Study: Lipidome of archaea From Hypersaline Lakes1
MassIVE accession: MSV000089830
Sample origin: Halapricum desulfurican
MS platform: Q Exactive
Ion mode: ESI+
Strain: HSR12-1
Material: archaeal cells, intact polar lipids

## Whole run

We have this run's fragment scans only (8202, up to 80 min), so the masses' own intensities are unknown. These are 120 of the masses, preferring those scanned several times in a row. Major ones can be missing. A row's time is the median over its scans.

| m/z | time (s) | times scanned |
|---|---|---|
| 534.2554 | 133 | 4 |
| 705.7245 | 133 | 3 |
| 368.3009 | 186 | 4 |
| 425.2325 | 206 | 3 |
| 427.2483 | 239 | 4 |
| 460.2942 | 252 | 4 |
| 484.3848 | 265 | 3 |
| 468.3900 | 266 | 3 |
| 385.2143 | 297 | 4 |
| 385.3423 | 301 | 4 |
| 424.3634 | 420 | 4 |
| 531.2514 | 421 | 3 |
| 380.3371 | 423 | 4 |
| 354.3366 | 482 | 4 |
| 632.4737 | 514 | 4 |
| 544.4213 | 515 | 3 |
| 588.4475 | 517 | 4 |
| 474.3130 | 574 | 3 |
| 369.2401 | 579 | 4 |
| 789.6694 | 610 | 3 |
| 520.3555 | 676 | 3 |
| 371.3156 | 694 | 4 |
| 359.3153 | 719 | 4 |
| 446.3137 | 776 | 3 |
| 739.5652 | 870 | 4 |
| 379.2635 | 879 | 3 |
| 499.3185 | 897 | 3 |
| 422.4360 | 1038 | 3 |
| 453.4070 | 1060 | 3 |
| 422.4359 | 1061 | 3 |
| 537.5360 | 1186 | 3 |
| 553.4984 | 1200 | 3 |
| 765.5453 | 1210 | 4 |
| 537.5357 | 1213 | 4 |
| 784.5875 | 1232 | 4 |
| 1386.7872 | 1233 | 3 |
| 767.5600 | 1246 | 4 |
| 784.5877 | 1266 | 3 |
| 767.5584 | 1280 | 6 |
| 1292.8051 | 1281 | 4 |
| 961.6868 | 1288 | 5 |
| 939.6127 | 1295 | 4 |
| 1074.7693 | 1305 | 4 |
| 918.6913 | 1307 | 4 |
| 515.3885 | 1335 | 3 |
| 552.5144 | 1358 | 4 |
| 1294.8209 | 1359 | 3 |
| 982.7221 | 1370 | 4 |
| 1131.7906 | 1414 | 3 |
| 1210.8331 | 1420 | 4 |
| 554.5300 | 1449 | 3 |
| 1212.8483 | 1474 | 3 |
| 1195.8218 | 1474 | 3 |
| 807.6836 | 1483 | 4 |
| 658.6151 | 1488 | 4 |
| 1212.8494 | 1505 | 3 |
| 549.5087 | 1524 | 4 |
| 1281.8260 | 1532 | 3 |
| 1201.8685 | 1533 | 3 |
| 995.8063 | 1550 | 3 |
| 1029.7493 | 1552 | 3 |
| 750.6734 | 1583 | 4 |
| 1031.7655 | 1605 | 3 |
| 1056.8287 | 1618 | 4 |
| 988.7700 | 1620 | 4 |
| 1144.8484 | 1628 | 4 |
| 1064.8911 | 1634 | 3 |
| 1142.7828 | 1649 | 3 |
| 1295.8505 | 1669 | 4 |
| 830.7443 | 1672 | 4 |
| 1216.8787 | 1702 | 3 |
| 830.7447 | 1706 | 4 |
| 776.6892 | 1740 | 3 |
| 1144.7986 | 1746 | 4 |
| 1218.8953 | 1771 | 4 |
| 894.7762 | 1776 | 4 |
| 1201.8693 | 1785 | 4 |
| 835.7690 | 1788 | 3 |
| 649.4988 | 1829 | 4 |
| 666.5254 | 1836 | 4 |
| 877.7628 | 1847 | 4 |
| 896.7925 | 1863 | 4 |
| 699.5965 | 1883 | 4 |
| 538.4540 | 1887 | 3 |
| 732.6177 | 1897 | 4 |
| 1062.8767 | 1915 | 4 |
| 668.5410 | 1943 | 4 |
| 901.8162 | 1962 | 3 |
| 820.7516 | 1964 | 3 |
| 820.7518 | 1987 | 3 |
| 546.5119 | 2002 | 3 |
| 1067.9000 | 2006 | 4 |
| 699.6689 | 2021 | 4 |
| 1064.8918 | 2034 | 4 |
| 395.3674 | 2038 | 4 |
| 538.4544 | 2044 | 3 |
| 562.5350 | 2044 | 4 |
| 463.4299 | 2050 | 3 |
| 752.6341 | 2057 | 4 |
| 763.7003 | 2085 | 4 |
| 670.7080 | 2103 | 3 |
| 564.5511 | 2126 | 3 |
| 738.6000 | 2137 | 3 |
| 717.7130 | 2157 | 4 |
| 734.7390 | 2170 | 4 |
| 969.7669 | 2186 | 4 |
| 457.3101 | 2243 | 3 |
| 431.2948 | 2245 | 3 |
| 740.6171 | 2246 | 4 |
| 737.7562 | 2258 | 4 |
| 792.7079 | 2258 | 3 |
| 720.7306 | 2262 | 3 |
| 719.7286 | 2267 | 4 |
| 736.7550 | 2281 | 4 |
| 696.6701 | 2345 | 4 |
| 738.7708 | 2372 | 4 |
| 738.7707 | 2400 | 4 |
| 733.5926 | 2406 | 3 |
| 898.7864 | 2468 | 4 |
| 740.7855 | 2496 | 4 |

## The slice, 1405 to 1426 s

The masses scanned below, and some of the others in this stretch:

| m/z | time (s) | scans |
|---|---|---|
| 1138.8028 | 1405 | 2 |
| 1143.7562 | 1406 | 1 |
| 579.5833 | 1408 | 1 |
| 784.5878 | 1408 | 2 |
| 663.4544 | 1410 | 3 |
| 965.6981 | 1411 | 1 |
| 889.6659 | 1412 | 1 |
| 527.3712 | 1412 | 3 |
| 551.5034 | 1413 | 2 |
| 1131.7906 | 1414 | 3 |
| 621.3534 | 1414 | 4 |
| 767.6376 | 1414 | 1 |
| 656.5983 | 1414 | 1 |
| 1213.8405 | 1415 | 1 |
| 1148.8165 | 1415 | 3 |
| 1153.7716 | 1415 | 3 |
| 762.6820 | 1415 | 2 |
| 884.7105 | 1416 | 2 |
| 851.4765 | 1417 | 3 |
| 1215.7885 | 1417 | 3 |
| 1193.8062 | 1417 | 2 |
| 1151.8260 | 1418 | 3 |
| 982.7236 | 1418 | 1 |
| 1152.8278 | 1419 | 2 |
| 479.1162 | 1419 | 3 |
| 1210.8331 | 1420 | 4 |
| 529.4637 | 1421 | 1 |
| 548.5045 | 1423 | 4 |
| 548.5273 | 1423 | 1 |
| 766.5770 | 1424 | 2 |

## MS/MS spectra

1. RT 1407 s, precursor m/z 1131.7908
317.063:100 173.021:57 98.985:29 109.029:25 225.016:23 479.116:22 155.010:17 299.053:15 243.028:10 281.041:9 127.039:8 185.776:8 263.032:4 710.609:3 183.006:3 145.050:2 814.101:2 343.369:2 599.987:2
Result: Small ions: 127.039 C6H7O3+, 109.029 C6H5O2+.

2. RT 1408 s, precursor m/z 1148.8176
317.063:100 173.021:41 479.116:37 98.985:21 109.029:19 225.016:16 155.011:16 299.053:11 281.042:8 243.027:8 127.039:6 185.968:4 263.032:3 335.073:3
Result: Small ions: 127.039 C6H7O3+, 109.029 C6H5O2+.

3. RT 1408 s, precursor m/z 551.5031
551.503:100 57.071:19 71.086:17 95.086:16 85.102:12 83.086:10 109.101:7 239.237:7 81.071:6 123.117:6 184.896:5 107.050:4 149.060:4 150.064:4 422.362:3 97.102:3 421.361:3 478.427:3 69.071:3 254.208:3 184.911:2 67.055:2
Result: Best ion formula, uncertain: C35H67O4+.
Peak formulas, by exact mass: 57.071 = C4H9+; 67.055 = C5H7+; 69.071 = C5H9+; 71.086 = C5H11+; 81.071 = C6H9+; 83.086 = C6H11+; 85.102 = C6H13+; 95.086 = C7H11+; 97.102 = C7H13+; 107.050 = C7H7O+; 109.101 = C8H13+; 123.117 = C9H15+; 149.060 = C9H9O2+; 239.237 = C16H31O+; 551.503 = C35H67O4+ precursor

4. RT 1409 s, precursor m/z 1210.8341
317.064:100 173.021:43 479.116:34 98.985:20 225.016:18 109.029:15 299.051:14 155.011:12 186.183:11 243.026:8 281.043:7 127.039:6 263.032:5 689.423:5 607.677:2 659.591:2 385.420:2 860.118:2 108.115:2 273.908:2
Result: Small ions: 127.039 C6H7O3+, 109.029 C6H5O2+.

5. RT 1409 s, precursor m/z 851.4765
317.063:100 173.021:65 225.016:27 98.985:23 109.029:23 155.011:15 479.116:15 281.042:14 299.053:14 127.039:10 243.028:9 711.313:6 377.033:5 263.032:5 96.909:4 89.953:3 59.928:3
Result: Small ions: 127.039 C6H7O3+, 109.029 C6H5O2+.

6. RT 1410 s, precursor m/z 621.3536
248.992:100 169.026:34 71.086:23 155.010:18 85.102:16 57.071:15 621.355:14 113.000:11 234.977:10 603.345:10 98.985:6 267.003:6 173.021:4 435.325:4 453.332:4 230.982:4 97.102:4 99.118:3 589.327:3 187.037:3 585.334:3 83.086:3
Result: Likely formula C27H58O11P2 ([M+H]+, ion C27H59O11P2+).
Peak formulas, by exact mass: 57.071 = C4H9+; 71.086 = C5H11+; 85.102 = C6H13+; 98.985 = H4O4P+; 113.000 = CH6O4P+; 155.010 = C3H8O5P+; 169.026 = C4H10O5P+; 173.021 = C3H10O6P+; 234.977 = C3H9O8P2+; 435.325 = C23H48O5P+; 603.345 = C27H57O10P2+ loss of H2O; 621.355 = C27H59O11P2+ precursor

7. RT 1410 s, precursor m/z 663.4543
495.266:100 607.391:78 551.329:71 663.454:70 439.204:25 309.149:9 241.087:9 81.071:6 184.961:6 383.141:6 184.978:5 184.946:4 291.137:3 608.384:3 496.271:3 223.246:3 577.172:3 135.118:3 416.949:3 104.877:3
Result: Likely Tris(2,4-di-tert-butylphenyl)phosphate, CC(C)(C)c1ccc(OP(=O)(Oc2ccc(C(C)(C)C)cc2C(C)(C)C)Oc2ccc(C(C)(C)C)cc2C(C)(C)C)c(C(C)(C)C)c1 (C42H63O4P, [M+H]+).

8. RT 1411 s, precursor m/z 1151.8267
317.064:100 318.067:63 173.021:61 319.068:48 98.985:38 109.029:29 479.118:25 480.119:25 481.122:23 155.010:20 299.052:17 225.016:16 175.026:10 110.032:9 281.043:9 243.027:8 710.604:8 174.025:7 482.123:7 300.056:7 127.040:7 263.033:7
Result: Small ions: 127.040 C6H7O3+, 109.029 C6H5O2+.

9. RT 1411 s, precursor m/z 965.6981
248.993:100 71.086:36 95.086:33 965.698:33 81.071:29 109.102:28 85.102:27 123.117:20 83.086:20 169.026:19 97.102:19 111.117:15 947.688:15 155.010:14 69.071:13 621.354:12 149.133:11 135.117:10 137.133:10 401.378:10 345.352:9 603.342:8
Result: Small ions: 137.133 C10H17+, 135.117 C10H15+, 123.117 C9H15+, 111.117 C8H15+, 109.102 C8H13+, 97.102 C7H13+, 95.086 C7H11+, 85.102 C6H13+, 83.086 C6H11+, 81.071 C6H9+, 71.086 C5H11+.

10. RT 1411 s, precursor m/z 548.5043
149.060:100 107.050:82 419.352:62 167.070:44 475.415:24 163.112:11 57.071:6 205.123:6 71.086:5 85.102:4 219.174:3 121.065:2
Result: Likely Irganox 1076, CCCCCCCCCCCCCCCCCCOC(=O)CCc1cc(C(C)(C)C)c(O)c(C(C)(C)C)c1 or a close isomer (C35H62O3, [M+NH4]+). Class: Fatty Acyls.
Peak formulas, by exact mass: 57.071 = C4H9+; 71.086 = C5H11+; 107.050 = C7H7O+; 149.060 = C9H9O2+; 163.112 = C11H15O+; 167.070 = C9H11O3+; 205.123 = C13H17O2+

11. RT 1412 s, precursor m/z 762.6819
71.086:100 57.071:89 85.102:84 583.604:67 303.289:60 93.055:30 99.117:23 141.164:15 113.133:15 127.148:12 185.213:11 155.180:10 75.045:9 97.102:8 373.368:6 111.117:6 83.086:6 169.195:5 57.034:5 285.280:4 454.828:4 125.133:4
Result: Small ions: 155.180 C11H23+, 141.164 C10H21+, 127.148 C9H19+, 113.133 C8H17+, 111.117 C8H15+, 99.117 C7H15+, 97.102 C7H13+, 93.055 C3H9O3+, 85.102 C6H13+, 83.086 C6H11+, 75.045 C3H7O2+.

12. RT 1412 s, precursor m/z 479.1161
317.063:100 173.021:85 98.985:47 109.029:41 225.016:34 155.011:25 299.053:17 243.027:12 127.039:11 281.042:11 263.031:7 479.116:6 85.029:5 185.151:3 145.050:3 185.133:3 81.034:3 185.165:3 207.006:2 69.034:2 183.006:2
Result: Losses from the precursor: C6H10O5 to 317.063, C6H12O6 to 299.053, C12H20O10 to 155.011. Small ions: 127.039 C6H7O3+, 109.029 C6H5O2+.

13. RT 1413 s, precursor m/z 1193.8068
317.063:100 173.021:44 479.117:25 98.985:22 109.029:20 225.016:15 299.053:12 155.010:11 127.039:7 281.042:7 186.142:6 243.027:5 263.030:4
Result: Small ions: 127.039 C6H7O3+, 109.029 C6H5O2+.

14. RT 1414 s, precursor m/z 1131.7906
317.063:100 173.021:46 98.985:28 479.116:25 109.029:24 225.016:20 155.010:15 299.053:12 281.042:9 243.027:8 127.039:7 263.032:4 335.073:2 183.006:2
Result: Small ions: 127.039 C6H7O3+, 109.029 C6H5O2+.

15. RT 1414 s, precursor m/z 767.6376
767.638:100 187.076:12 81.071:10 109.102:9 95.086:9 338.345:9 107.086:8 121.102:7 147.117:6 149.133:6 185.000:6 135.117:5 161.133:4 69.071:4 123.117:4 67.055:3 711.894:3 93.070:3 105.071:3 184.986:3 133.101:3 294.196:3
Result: Small ions: 161.133 C12H17+, 149.133 C11H17+, 147.117 C11H15+, 135.117 C10H15+, 133.101 C10H13+, 123.117 C9H15+, 121.102 C9H13+, 109.102 C8H13+, 107.086 C8H11+, 105.071 C8H9+, 95.086 C7H11+, 93.070 C7H9+, 67.055 C5H7+.

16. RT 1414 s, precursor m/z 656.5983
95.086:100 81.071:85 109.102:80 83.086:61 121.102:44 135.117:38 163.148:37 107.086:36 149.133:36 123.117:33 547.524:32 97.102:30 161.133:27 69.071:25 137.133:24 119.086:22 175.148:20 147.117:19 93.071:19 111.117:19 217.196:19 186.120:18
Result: Likely formula C43H74O3 ([M+NH4]+, ion C43H78NO3+).
Peak formulas, by exact mass: 69.071 = C5H9+; 81.071 = C6H9+; 83.086 = C6H11+; 93.071 = C7H9+; 95.086 = C7H11+; 97.102 = C7H13+; 107.086 = C8H11+; 109.102 = C8H13+; 111.117 = C8H15+; 119.086 = C9H11+; 121.102 = C9H13+; 123.117 = C9H15+; 135.117 = C10H15+; 137.133 = C10H17+; 147.117 = C11H15+; 149.133 = C11H17+; 161.133 = C12H17+; 163.148 = C12H19+; 175.148 = C13H19+; 217.196 = C16H25+

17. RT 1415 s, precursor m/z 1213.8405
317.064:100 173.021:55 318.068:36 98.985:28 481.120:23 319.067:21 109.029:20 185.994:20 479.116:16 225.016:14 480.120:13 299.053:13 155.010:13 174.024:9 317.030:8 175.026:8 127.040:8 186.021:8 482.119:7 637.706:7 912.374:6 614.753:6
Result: Small ions: 127.040 C6H7O3+, 109.029 C6H5O2+.

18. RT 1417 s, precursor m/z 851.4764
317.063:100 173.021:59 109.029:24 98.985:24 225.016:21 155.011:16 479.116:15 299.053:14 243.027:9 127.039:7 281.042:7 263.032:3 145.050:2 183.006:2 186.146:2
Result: Small ions: 127.039 C6H7O3+, 109.029 C6H5O2+.

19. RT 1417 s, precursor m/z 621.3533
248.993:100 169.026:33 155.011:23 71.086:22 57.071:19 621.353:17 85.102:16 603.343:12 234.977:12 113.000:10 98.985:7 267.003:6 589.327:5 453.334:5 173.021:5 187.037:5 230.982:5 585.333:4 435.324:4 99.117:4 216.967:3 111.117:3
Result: Likely formula C27H58O11P2 ([M+H]+, ion C27H59O11P2+).
Peak formulas, by exact mass: 57.071 = C4H9+; 71.086 = C5H11+; 85.102 = C6H13+; 98.985 = H4O4P+; 113.000 = CH6O4P+; 155.011 = C3H8O5P+; 169.026 = C4H10O5P+; 173.021 = C3H10O6P+; 187.037 = C4H12O6P+; 248.993 = C4H11O8P2+; 585.333 = C27H55O9P2+ loss of 2 H2O; 621.353 = C27H59O11P2+ precursor

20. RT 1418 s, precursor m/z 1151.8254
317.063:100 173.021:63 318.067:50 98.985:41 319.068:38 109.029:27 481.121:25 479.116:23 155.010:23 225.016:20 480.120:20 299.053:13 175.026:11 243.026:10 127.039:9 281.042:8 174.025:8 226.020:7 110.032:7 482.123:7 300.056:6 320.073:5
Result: Small ions: 127.039 C6H7O3+, 109.029 C6H5O2+.

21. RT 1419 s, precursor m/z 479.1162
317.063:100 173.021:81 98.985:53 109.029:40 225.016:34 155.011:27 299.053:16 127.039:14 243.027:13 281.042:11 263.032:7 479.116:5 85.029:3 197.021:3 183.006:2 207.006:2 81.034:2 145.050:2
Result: Losses from the precursor: C6H10O5 to 317.063, C6H12O6 to 299.053, C12H20O10 to 155.011. Small ions: 127.039 C6H7O3+, 109.029 C6H5O2+.

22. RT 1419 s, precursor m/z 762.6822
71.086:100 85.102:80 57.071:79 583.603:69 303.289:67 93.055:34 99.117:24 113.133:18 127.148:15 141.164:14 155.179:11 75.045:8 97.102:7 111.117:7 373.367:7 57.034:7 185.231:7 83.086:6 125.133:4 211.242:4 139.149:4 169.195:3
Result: Small ions: 113.133 C8H17+, 111.117 C8H15+, 99.117 C7H15+, 97.102 C7H13+, 93.055 C3H9O3+, 85.102 C6H13+, 83.086 C6H11+, 75.045 C3H7O2+.

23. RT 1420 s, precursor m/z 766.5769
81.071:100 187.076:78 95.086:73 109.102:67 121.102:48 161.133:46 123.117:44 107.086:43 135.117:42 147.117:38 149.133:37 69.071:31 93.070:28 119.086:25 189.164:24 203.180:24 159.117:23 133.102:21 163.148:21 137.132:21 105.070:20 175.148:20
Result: Likely formula C51H72O4 ([M+NH4]+, ion C51H76NO4+). Class: Prenol lipids.
Peak formulas, by exact mass: 69.071 = C5H9+; 81.071 = C6H9+; 93.070 = C7H9+; 95.086 = C7H11+; 105.070 = C8H9+; 107.086 = C8H11+; 109.102 = C8H13+; 119.086 = C9H11+; 121.102 = C9H13+; 123.117 = C9H15+; 133.102 = C10H13+; 135.117 = C10H15+; 137.132 = C10H17+; 147.117 = C11H15+; 149.133 = C11H17+; 159.117 = C12H15+; 161.133 = C12H17+; 163.148 = C12H19+; 175.148 = C13H19+; 187.076 = C12H11O2+; 189.164 = C14H21+; 203.180 = C15H23+

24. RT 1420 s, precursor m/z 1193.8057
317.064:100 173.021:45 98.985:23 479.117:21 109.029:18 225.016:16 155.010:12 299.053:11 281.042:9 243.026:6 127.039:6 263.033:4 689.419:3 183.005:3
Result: Small ions: 127.039 C6H7O3+, 109.029 C6H5O2+.

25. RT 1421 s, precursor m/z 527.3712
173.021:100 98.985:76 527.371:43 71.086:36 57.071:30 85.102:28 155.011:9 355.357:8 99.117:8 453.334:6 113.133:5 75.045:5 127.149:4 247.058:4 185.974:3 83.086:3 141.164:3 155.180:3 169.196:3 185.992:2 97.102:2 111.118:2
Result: Likely formula C26H55O8P ([M+H]+, ion C26H56O8P+).
Peak formulas, by exact mass: 57.071 = C4H9+; 71.086 = C5H11+; 75.045 = C3H7O2+; 85.102 = C6H13+; 98.985 = H4O4P+; 99.117 = C7H15+; 113.133 = C8H17+; 155.011 = C3H8O5P+; 173.021 = C3H10O6P+; 527.371 = C26H56O8P+ precursor

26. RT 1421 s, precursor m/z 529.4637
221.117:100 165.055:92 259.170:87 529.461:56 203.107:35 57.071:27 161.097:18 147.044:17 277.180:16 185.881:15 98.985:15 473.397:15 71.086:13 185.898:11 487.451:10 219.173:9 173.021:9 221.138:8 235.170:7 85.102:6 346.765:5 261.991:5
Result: Tentatively CCCCCCCCCCCCCCCCCCOC(=O)C=Cc1cc(C(C)(C)C)c(O)c(C(C)(C)C)c1 or a related isomer (C35H60O3, [M+H]+).
Peak formulas, by exact mass: 57.071 = C4H9+; 71.086 = C5H11+; 85.102 = C6H13+; 147.044 = C9H7O2+; 161.097 = C11H13O+; 165.055 = C9H9O3+; 203.107 = C13H15O2+; 221.117 = C13H17O3+; 235.170 = C15H23O2+; 259.170 = C17H23O2+; 277.180 = C17H25O3+; 529.461 = C35H61O3+ precursor

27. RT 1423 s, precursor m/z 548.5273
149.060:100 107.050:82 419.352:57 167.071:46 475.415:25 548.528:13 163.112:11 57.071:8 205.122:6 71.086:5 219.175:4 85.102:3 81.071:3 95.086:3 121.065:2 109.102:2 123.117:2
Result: Small ions: 107.050 C7H7O+, 71.086 C5H11+.

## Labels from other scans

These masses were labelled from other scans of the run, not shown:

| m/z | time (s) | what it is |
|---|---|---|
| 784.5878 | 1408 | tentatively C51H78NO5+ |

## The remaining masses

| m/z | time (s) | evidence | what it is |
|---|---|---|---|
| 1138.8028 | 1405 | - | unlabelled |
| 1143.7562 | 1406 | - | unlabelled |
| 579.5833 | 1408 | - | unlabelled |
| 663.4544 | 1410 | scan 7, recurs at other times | likely Tris(2,4-di-tert-butylphenyl)phosphate, C42H63O4P [M+H]+, usually a lab contaminant (perhaps background, or a peak's tail) |
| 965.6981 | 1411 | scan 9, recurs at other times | unlabelled (perhaps background, or a peak's tail) |
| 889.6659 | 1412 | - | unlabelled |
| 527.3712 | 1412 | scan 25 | probably C26H55O8P [M+H]+ |
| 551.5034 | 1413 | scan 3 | tentatively C35H67O4+ |
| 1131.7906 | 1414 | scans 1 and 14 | unlabelled |
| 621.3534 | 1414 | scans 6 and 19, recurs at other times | probably C27H58O11P2 [M+H]+ (perhaps background, or a peak's tail) |
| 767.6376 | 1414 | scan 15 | unlabelled |
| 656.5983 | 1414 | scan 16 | probably C43H74O3 [M+NH4]+ |
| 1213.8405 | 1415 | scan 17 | unlabelled |
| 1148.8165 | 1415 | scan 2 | unlabelled |
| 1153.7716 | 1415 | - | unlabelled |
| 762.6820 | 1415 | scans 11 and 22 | unlabelled |
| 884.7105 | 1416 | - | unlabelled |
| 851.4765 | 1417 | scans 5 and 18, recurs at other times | unlabelled (perhaps background, or a peak's tail) |
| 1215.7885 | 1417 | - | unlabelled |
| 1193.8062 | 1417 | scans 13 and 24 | unlabelled |
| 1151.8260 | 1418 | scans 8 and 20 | unlabelled |
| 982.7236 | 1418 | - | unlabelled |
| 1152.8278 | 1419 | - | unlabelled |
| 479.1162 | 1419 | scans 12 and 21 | unlabelled |
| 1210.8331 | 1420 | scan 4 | unlabelled |
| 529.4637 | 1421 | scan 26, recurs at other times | tentatively CCCCCCCCCCCCCCCCCCOC(=O)C=Cc1cc(C(C)(C)C)c(O)c(C(C)(C)C)c1 or an isomer, C35H60O3 [M+H]+, usually a lab contaminant (perhaps background, or a peak's tail) |
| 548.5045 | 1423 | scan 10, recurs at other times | likely Irganox 1076 or an isomer, C35H62O3 [M+NH4]+, usually a lab contaminant (perhaps background, or a peak's tail) |
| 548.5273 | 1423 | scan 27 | unlabelled |
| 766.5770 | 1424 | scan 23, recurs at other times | probably C51H72O4 [M+NH4]+ (perhaps background, or a peak's tail) |